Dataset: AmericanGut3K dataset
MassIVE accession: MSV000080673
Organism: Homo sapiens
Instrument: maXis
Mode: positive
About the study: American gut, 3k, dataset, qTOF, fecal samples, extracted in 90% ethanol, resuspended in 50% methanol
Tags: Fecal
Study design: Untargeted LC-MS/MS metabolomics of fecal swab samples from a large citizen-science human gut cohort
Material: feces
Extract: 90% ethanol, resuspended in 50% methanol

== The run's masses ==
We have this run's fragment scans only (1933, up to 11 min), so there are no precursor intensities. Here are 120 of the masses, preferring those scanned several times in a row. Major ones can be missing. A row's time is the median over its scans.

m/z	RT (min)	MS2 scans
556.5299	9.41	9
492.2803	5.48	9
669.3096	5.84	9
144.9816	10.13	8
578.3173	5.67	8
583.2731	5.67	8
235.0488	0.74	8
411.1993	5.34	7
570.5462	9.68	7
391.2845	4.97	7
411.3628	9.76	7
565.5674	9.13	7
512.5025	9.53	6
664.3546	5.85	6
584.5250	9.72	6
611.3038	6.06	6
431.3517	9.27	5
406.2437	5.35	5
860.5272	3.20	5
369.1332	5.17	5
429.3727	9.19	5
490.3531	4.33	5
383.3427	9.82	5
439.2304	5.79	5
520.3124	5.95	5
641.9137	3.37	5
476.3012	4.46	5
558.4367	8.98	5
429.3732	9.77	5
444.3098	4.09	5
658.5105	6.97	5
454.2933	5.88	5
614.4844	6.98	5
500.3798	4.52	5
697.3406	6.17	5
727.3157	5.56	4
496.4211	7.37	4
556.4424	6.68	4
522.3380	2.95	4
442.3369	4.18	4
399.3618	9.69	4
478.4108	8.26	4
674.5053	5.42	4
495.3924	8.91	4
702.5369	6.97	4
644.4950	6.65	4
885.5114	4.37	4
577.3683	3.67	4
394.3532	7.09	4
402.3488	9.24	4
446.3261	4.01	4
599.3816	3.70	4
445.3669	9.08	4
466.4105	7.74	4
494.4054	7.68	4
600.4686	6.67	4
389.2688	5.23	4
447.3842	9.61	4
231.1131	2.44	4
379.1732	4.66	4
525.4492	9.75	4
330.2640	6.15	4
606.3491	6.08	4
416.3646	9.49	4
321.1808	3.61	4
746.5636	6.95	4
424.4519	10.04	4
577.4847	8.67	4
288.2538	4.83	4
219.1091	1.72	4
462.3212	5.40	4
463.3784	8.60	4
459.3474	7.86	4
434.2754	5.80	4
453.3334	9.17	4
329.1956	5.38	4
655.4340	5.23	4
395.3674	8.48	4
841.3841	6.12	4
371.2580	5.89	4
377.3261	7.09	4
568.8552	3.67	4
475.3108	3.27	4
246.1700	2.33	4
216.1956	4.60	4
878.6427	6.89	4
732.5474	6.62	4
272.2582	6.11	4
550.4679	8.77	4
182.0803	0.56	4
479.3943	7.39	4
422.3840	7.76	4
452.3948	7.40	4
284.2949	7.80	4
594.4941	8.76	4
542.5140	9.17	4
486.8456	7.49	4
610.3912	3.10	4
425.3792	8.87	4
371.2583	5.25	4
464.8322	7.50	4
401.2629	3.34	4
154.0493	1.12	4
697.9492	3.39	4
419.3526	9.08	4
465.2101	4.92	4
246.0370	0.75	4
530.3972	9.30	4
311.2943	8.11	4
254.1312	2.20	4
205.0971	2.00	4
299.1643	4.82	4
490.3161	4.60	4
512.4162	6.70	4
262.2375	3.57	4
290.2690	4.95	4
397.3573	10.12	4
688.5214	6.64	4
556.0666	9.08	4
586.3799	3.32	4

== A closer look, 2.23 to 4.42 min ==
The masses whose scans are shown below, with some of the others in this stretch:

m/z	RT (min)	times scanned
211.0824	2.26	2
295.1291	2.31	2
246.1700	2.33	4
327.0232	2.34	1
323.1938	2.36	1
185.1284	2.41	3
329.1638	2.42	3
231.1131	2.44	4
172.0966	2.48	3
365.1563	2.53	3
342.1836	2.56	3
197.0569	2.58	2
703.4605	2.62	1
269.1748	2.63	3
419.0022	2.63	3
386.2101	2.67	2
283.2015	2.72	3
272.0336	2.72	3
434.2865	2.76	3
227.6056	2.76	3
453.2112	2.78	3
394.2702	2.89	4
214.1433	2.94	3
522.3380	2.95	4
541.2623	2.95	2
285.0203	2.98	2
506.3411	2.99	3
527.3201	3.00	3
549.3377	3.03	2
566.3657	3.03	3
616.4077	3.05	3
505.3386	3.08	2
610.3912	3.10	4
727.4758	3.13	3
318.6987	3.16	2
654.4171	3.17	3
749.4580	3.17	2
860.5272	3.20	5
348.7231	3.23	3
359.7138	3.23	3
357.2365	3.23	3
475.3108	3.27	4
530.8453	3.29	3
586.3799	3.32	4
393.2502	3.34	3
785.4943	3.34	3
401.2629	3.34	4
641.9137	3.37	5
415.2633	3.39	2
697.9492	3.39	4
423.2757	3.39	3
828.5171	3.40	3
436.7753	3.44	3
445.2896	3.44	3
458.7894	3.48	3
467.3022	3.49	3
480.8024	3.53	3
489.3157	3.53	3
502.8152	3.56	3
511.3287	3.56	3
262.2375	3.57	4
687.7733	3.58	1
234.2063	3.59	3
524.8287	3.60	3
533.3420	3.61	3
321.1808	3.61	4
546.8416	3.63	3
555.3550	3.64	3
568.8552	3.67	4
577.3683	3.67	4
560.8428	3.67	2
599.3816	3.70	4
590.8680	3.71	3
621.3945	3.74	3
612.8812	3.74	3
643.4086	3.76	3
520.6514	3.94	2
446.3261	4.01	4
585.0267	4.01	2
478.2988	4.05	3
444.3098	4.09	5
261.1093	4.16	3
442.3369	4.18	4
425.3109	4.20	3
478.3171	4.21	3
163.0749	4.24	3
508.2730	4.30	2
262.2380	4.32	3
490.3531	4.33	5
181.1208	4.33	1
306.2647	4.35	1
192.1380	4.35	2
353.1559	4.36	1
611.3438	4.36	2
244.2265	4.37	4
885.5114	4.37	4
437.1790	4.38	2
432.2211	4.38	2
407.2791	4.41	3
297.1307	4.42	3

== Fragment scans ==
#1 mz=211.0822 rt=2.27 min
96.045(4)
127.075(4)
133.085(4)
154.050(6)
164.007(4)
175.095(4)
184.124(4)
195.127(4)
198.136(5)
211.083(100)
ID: Composition C8H11N4O3+; not identified further. This scan alone may not settle the call.

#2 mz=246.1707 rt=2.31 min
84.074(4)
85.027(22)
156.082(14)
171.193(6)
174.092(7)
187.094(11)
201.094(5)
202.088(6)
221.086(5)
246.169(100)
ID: Tentative composition C12H24NO4+.

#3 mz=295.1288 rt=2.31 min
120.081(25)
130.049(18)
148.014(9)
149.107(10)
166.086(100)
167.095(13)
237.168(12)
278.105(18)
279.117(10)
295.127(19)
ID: [M+H]+ of C14H18N2O5, probably Glutamylphenylalanine, NC(CCC(=O)NC(Cc1ccccc1)C(=O)O)C(=O)O. (p = 0.77). Class: Carboxylic acids and derivatives.
Annotated peaks:
  120.081 = C8H10N+ phenylalanine immonium
  130.049 = C5H8NO3+ (*C(=O)CCC(N)C(=O)O)
  149.107 = C9H13N2+
  166.086 = C9H12NO2+ (*NC(Cc1ccccc1)C(=O)O)
  167.095 = C9H13NO2+•
  295.127 = C14H19N2O5+ precursor
Chance of each structure for C14H18N2O5 [M+H]+:
  Glutamylphenylalanine, NC(CCC(=O)NC(Cc1ccccc1)C(=O)O)C(=O)O, p=77%
  NC(=O)CCC(NC(Cc1ccccc1)C(=O)O)C(=O)O, p=16%
  other, p=7%

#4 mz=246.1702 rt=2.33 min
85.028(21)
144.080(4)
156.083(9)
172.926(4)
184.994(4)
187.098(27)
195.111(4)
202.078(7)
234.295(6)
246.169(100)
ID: Composition C12H24NO4+; not identified further.

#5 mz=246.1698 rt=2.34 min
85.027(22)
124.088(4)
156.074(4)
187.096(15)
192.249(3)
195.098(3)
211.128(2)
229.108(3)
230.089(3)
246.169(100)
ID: Tentative composition C12H24NO4+.

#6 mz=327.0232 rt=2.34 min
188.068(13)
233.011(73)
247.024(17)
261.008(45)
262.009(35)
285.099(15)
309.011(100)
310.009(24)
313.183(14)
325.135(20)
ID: Neutral losses: H2O to 309.011. Candidate ion formulas, none certain: C16H8FN2O3S+ 0.70. The first would be C16H7FN2O3S as [M+H]+. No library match.

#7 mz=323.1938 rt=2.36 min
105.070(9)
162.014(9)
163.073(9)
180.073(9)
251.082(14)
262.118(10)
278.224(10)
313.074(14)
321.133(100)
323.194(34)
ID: Composition C15H28N2NaO4+; not identified further. This ion alone may not settle the call. Much of the strong signal is not assigned to this ion.

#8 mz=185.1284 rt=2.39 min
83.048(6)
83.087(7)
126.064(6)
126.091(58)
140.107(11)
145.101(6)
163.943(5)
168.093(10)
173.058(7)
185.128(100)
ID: Ion C9H17N2O2+, likely [M+H]+ of C9H16N2O2; structure open. (p = 0.91).
Annotated peaks:
  83.048 = C5H7O+
  126.091 = C7H12NO+ (loss of C2H5NO)
  140.107 = C8H14NO+ (loss of CH3NO)
  185.128 = C9H17N2O2+ precursor
Chance of each structure for C9H16N2O2 [M+H]+:
  N-methyl-2-(2-oxopyrrolidin-1-yl)butanamide, CCC(C(=O)NC)N1CCCC1=O, p=12%
  N-[3-(2-oxopyrrolidin-1-yl)propyl]acetamide, CC(=O)NCCCN1CCCC1=O, p=5%
  other, p=83%

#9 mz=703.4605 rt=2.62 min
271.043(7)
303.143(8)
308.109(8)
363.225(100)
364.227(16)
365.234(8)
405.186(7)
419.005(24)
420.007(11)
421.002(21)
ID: No formula scored well. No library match.

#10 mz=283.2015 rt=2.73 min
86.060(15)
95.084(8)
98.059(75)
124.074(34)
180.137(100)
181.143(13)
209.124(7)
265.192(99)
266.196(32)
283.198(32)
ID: Ion C15H27N2O3+, likely [M+H]+ of C15H26N2O3; structure open. (p = 0.76).
Annotated peaks:
  86.060 = C4H8NO+
  98.059 = C5H8NO+
  124.074 = C7H10NO+
  180.137 = C11H18NO+
  265.192 = C15H25N2O2+ (loss of H2O)
  283.198 = C15H27N2O3+ precursor

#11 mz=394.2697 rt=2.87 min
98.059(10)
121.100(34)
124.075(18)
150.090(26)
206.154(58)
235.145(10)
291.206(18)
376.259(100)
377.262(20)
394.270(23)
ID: Tentative composition C21H36N3O4+. (p = 0.80).
Annotated peaks:
  98.059 = C5H8NO+
  121.100 = C9H13+
  124.075 = C7H10NO+
  150.090 = C9H12NO+
  206.154 = C13H20NO+
  235.145 = C13H19N2O2+
  291.206 = C17H27N2O2+
  376.259 = C21H34N3O3+ (loss of H2O)
  394.270 = C21H36N3O4+ precursor

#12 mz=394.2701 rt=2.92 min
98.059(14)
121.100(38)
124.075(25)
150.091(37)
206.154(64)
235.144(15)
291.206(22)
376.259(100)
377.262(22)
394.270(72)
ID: Tentative composition C21H36N3O4+. (p = 0.80).
Annotated peaks:
  98.059 = C5H8NO+
  121.100 = C9H13+
  124.075 = C7H10NO+
  150.091 = C9H12NO+
  206.154 = C13H20NO+
  235.144 = C13H19N2O2+
  291.206 = C17H27N2O2+
  376.259 = C21H34N3O3+ (loss of H2O)
  394.270 = C21H36N3O4+ precursor

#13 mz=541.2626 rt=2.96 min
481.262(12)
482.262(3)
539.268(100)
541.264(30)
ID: Tentative composition C22H46KO12+. This scan alone may not settle the call. Much of the strong signal is not assigned to this ion.

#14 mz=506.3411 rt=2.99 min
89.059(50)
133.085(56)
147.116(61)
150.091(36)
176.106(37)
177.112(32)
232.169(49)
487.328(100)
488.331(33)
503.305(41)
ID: Fragments with one fitting formula: 147.116 C11H15+, 89.059 C4H9O2+. No formula scored well. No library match.

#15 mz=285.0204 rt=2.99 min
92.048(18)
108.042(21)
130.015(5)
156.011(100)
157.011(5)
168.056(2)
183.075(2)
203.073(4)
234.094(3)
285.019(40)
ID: [M+H]+ of C10H9ClN4O2S, probably Sulfachloropyridazine, Nc1ccc(S(=O)(=O)Nc2ccc(Cl)nn2)cc1. (p = 0.89). Class: Benzene and substituted derivatives.
Annotated peaks:
  92.048 = C6H6N+ (*c1ccc(N)cc1)
  108.042 = C4H4N4+•
  156.011 = C6H6NO2S+ (*S(=O)(=O)c1ccc(N)cc1)
  285.019 = C10H10ClN4O2S+ precursor
Chance of each structure for C10H9ClN4O2S [M+H]+:
  Sulfachloropyridazine, Nc1ccc(S(=O)(=O)Nc2ccc(Cl)nn2)cc1, p=89%
  Sulfaclozine, Nc1ccc(S(=O)(=O)Nc2cncc(Cl)n2)cc1, p=4%
  other, p=7%

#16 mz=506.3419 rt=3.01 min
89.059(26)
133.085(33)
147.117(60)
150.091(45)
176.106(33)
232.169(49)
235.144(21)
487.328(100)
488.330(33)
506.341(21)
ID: Fragments with one fitting formula: 147.117 C11H15+, 89.059 C4H9O2+. No formula scored well. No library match.

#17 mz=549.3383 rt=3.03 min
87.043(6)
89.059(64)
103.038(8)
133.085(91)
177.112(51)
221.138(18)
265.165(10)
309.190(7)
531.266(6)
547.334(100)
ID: Fragments with one fitting formula: 103.038 C4H7O3+, 89.059 C4H9O2+, 87.043 C4H7O2+. No formula scored well. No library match.

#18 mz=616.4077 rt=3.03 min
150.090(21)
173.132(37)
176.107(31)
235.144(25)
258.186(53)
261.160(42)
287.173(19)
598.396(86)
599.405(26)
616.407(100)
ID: Neutral losses: H2O to 598.396. Fragments with one fitting formula: 173.132 C13H17+. Candidate ion formulas, none certain: C38H54N3O4+ 0.11. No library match.

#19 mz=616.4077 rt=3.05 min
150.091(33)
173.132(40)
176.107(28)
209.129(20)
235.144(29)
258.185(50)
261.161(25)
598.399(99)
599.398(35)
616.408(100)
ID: Neutral losses: H2O to 598.399. Fragments with one fitting formula: 173.132 C13H17+. No formula scored well. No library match.

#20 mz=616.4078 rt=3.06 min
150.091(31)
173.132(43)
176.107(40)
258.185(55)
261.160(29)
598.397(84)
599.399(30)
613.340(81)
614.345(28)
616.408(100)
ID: Neutral losses: H2O to 598.397. Fragments with one fitting formula: 173.132 C13H17+. No formula scored well. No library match.

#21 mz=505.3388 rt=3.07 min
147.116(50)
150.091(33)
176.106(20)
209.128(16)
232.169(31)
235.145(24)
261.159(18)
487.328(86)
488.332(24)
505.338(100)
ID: Neutral losses: H2O to 487.328. Candidate ion formulas, none certain: C27H45N4O5+ 0.52. The first would be C27H44N4O5 as [M+H]+. Under C27H45N4O5+: assigned product ions: 487.328 C27H43N4O4+, 261.159 C15H21N2O2+, 235.145 C13H19N2O2+, 232.169 C15H22NO+, 209.128 C11H17N2O2+, 176.106 C11H14NO+, 150.091 C9H12NO+, 147.116 C11H15+. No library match.

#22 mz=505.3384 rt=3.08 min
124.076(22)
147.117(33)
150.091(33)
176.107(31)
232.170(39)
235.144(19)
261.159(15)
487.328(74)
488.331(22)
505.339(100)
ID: Neutral losses: H2O to 487.328. Candidate ion formulas, none certain: C27H45N4O5+ 0.51. The first would be C27H44N4O5 as [M+H]+. Under C27H45N4O5+: assigned ions: 487.328 C27H43N4O4+, 261.159 C15H21N2O2+, 235.144 C13H19N2O2+, 232.170 C15H22NO+, 176.107 C11H14NO+, 150.091 C9H12NO+, 147.117 C11H15+, 124.076 C7H10NO+. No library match.

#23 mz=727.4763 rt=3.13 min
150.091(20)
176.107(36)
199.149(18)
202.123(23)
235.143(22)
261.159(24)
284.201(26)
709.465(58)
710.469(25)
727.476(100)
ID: Neutral losses: H2O to 709.465. Candidate ion formulas, none certain: C38H67N2O11+ 0.11. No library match.

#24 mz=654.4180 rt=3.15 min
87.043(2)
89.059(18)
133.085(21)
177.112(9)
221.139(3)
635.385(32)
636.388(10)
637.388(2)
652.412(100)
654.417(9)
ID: [M+NH4]+ of C28H58O15, probably HO-PEG14-OH, OCCOCCOCCOCCOCCOCCOCCOCCOCCOCCOCCOCCOCCOCCO. The selected precursor is its M+2 isotope peak. (p = 0.73)

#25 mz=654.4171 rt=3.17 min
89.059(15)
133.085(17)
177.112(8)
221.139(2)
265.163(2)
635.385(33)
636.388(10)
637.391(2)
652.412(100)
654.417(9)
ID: Tentatively HO-PEG14-OH, OCCOCCOCCOCCOCCOCCOCCOCCOCCOCCOCCOCCOCCOCCO (C28H58O15, [M+NH4]+). The selected precursor is its M+2 isotope peak. (p = 0.67)

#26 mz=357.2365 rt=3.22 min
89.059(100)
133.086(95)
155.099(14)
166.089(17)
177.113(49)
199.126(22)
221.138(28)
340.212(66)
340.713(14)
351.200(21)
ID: Fragments with one fitting formula: 89.059 C4H9O2+. Candidate ion formulas, none certain: C18H33N2O5+ 0.61. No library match.

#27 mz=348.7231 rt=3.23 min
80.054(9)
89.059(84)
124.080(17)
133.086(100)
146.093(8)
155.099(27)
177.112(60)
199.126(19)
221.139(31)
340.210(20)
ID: Fragments with one fitting formula: 89.059 C4H9O2+. No formula scored well. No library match.

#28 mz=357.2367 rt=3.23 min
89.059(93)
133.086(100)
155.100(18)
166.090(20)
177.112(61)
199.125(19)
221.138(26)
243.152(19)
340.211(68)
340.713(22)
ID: Neutral losses: NH3 to 340.211. Fragments with one fitting formula: 89.059 C4H9O2+. Candidate ion formulas, none certain: C18H33N2O5+ 0.61. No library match.

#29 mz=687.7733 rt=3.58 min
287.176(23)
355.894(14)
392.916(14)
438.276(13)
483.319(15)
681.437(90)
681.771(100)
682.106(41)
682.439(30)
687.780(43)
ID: No formula scored well. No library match.

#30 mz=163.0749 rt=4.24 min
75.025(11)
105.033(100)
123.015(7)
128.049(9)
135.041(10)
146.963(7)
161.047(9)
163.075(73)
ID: Ion C10H11O2+, likely [M+H]+ of C10H10O2; structure open. (p = 0.81).
Annotated peaks:
  105.033 = C7H5O+ (loss of C3H6O)
  163.075 = C10H11O2+ precursor
Chance of each structure for C10H10O2 [M+H]+:
  3-methyl-2,4-benzodioxepine, CC1OC=c2ccccc2=CO1, p=42%
  1-hexa-1,3,5-triynoxybutan-2-ol, C#CC#CC#COCC(O)CC, p=9%
  Allyl benzoate, C=CCOC(=O)c1ccccc1, p=4%
  other, p=45%

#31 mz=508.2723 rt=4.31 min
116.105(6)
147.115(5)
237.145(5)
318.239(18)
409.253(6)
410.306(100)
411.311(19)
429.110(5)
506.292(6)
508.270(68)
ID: Tentative composition C27H42NO6S+. (p = 0.61).
Annotated peaks:
  410.306 = C27H40NO2+ (loss of H2O4S)
  508.270 = C27H42NO6S+ precursor

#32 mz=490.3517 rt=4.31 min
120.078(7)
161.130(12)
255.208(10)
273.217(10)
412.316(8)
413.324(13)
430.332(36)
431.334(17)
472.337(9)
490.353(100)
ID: Tentative composition C29H48NO5+.

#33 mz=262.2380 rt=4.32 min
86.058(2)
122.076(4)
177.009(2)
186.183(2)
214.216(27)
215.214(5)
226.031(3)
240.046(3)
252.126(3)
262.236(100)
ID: Tentative composition C14H32NO3+. (p = 0.87).
Annotated peaks:
  214.216 = C13H28NO+ (loss of CH4O2)
  262.236 = C14H32NO3+ precursor

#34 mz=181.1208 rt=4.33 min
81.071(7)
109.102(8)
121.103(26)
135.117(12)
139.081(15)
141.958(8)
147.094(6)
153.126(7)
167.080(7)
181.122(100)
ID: Neutral losses: CO to 153.126. Fragments with one fitting formula: 135.117 C10H15+, 109.102 C8H13+. No formula scored well. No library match.

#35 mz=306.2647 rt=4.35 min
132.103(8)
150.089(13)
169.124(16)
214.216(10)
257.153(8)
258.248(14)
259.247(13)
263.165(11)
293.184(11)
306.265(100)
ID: Tentative composition C16H36NO4+. This scan alone may not settle the call.

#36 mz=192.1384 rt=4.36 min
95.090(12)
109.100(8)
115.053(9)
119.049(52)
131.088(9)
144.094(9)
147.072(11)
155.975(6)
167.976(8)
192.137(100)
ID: Composition C12H18NO+; not identified further.

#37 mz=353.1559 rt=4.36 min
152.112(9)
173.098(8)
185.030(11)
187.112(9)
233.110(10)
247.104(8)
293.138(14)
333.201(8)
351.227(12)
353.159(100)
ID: Tentative composition C16H26NaO7+. This scan alone may not settle the call.

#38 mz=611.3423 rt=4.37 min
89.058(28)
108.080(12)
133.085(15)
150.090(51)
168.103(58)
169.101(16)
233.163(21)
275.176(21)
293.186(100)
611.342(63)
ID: Ion C33H47N4O7+, likely [M+H]+ of C33H46N4O7; structure open. This scan alone may not settle the call. (p = 0.76).
Annotated peaks:
  108.080 = C7H10N+
  150.090 = C7H10N4+•
  169.101 = C13H13+
  233.163 = C14H21N2O+
  275.176 = C16H23N2O2+
  293.186 = C16H25N2O3+
  611.342 = C33H47N4O7+ precursor

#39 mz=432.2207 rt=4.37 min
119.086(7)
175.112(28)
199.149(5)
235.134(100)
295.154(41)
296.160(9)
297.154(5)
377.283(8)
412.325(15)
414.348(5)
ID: Tentative composition C20H34NO9+. This scan alone may not settle the call. (p = 0.89).
Annotated peaks:
  119.086 = C9H11+
  175.112 = C12H15O+
  235.134 = C17H17N+•
  295.154 = C16H23O5+
  297.154 = C12H25O8+

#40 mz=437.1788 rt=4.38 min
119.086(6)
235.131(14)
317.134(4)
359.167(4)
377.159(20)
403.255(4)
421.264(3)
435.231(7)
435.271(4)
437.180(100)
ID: Composition C20H30NaO9+; not identified further. This scan alone may not settle the call.

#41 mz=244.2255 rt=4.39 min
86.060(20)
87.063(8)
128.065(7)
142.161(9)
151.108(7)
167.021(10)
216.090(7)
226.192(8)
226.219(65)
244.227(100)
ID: Composition C14H30NO2+; not identified further. This scan alone may not settle the call.

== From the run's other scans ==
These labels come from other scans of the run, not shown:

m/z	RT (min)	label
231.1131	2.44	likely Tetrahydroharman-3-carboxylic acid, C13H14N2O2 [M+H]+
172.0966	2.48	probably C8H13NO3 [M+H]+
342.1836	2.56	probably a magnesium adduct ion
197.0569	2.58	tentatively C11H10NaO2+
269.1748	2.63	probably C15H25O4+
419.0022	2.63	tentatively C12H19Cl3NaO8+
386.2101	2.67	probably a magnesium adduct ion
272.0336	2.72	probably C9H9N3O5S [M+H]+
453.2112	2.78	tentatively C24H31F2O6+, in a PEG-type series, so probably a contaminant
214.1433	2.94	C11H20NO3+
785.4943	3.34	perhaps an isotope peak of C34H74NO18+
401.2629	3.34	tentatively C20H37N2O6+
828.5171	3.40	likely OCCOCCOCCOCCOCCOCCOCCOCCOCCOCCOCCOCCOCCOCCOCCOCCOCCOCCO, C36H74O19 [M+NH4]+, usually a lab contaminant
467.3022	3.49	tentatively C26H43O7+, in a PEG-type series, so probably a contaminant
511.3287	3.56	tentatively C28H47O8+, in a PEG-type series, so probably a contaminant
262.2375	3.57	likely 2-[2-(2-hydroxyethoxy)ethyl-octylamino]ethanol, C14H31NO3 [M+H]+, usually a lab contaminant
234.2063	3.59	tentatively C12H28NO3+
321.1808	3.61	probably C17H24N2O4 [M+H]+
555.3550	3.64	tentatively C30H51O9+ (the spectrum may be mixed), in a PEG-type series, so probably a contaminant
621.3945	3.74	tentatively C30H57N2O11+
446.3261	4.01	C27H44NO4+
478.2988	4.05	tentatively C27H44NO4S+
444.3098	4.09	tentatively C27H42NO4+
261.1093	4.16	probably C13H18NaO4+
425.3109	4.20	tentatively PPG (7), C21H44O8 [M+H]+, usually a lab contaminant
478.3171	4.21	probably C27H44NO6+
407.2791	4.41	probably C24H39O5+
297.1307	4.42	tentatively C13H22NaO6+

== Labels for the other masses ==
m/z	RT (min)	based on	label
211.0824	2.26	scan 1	probably C8H11N4O3+
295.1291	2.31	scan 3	likely Glutamylphenylalanine, C14H18N2O5 [M+H]+
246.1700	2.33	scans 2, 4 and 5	tentatively C12H24NO4+
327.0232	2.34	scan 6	no label
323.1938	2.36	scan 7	probably C15H28N2NaO4+ (the spectrum may be mixed)
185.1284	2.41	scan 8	probably C9H16N2O2 [M+H]+
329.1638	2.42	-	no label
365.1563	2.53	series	likely a PEG-type polymer or detergent, one of a series 44.026 Da apart in neutral mass
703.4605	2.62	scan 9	no label
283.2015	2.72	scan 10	probably C15H26N2O3 [M+H]+
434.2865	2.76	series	likely a PEG-type polymer or detergent, one of a series 44.026 Da apart in neutral mass
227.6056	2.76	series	likely a PEG-type polymer or detergent, one of a series 44.026 Da apart in neutral mass
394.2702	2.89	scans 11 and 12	tentatively C21H36N3O4+
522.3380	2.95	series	likely a PEG-type polymer or detergent, one of a series 44.026 Da apart in neutral mass
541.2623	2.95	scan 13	tentatively C22H46KO12+ (the spectrum may be mixed), in a PEG-type series, so probably a contaminant
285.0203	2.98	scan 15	likely Sulfachloropyridazine, C10H9ClN4O2S [M+H]+, often an added standard
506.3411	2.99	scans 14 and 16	no label
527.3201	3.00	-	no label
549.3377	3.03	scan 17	no label
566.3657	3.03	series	likely a PEG-type polymer or detergent, one of a series 44.026 Da apart in neutral mass
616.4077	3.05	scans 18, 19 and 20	no label
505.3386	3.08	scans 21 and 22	no label
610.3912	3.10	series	likely a PEG-type polymer or detergent, one of a series 44.026 Da apart in neutral mass
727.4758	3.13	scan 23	no label
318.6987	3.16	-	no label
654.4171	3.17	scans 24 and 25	perhaps an isotope peak of C28H62NO15+, in a PEG-type series, so probably a contaminant
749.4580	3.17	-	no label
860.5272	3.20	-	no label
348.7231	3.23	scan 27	no label
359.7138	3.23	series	likely a PEG-type polymer or detergent, one of a series 44.026 Da apart in neutral mass
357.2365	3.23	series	likely a PEG-type polymer or detergent, one of a series 44.026 Da apart in neutral mass
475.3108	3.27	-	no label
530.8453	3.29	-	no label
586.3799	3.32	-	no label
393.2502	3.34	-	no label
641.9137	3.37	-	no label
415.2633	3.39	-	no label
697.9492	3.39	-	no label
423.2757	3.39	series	likely a PEG-type polymer or detergent, one of a series 44.026 Da apart in neutral mass
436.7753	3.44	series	likely a PEG-type polymer or detergent, one of a series 44.026 Da apart in neutral mass
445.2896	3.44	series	likely a PEG-type polymer or detergent, one of a series 44.026 Da apart in neutral mass
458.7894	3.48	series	likely a PEG-type polymer or detergent, one of a series 44.026 Da apart in neutral mass
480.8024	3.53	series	likely a PEG-type polymer or detergent, one of a series 44.026 Da apart in neutral mass
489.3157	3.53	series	likely a PEG-type polymer or detergent, one of a series 44.026 Da apart in neutral mass
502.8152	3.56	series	likely a PEG-type polymer or detergent, one of a series 44.026 Da apart in neutral mass
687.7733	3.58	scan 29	no label
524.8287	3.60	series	likely a PEG-type polymer or detergent, one of a series 44.026 Da apart in neutral mass
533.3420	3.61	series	likely a PEG-type polymer or detergent, one of a series 44.026 Da apart in neutral mass
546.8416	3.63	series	likely a PEG-type polymer or detergent, one of a series 44.026 Da apart in neutral mass
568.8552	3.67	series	likely a PEG-type polymer or detergent, one of a series 44.026 Da apart in neutral mass
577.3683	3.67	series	likely a PEG-type polymer or detergent, one of a series 44.026 Da apart in neutral mass
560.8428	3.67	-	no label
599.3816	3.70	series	likely a PEG-type polymer or detergent, one of a series 44.026 Da apart in neutral mass
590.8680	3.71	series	likely a PEG-type polymer or detergent, one of a series 44.026 Da apart in neutral mass
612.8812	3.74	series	likely a PEG-type polymer or detergent, one of a series 44.026 Da apart in neutral mass
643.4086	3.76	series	likely a PEG-type polymer or detergent, one of a series 44.026 Da apart in neutral mass
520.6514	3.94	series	likely a PEG-type polymer or detergent, one of a series 44.026 Da apart in neutral mass
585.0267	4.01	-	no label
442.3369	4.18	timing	probably [M+NH4]+ of the molecule that gives 425.3109 (tentatively PPG (7)), usually a lab contaminant
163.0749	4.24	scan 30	probably C10H10O2 [M+H]+
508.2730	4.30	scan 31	tentatively C27H42NO6S+
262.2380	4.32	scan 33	tentatively C14H32NO3+
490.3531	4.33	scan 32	tentatively C29H48NO5+
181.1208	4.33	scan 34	no label
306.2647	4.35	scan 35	tentatively C16H36NO4+
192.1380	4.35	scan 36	probably C12H18NO+
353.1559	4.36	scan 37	tentatively C16H26NaO7+
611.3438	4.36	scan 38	probably C33H46N4O7 [M+H]+
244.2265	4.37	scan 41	probably C14H30NO2+
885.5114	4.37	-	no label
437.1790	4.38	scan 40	probably C20H30NaO9+
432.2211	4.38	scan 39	tentatively C20H34NO9+

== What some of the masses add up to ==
- At 4.20 min, 2 masses probably come from one molecule, tentatively PPG (7) (C21H44O8), usually a lab contaminant: 425.3109 [M+H]+ and 442.3369 [M+NH4]+.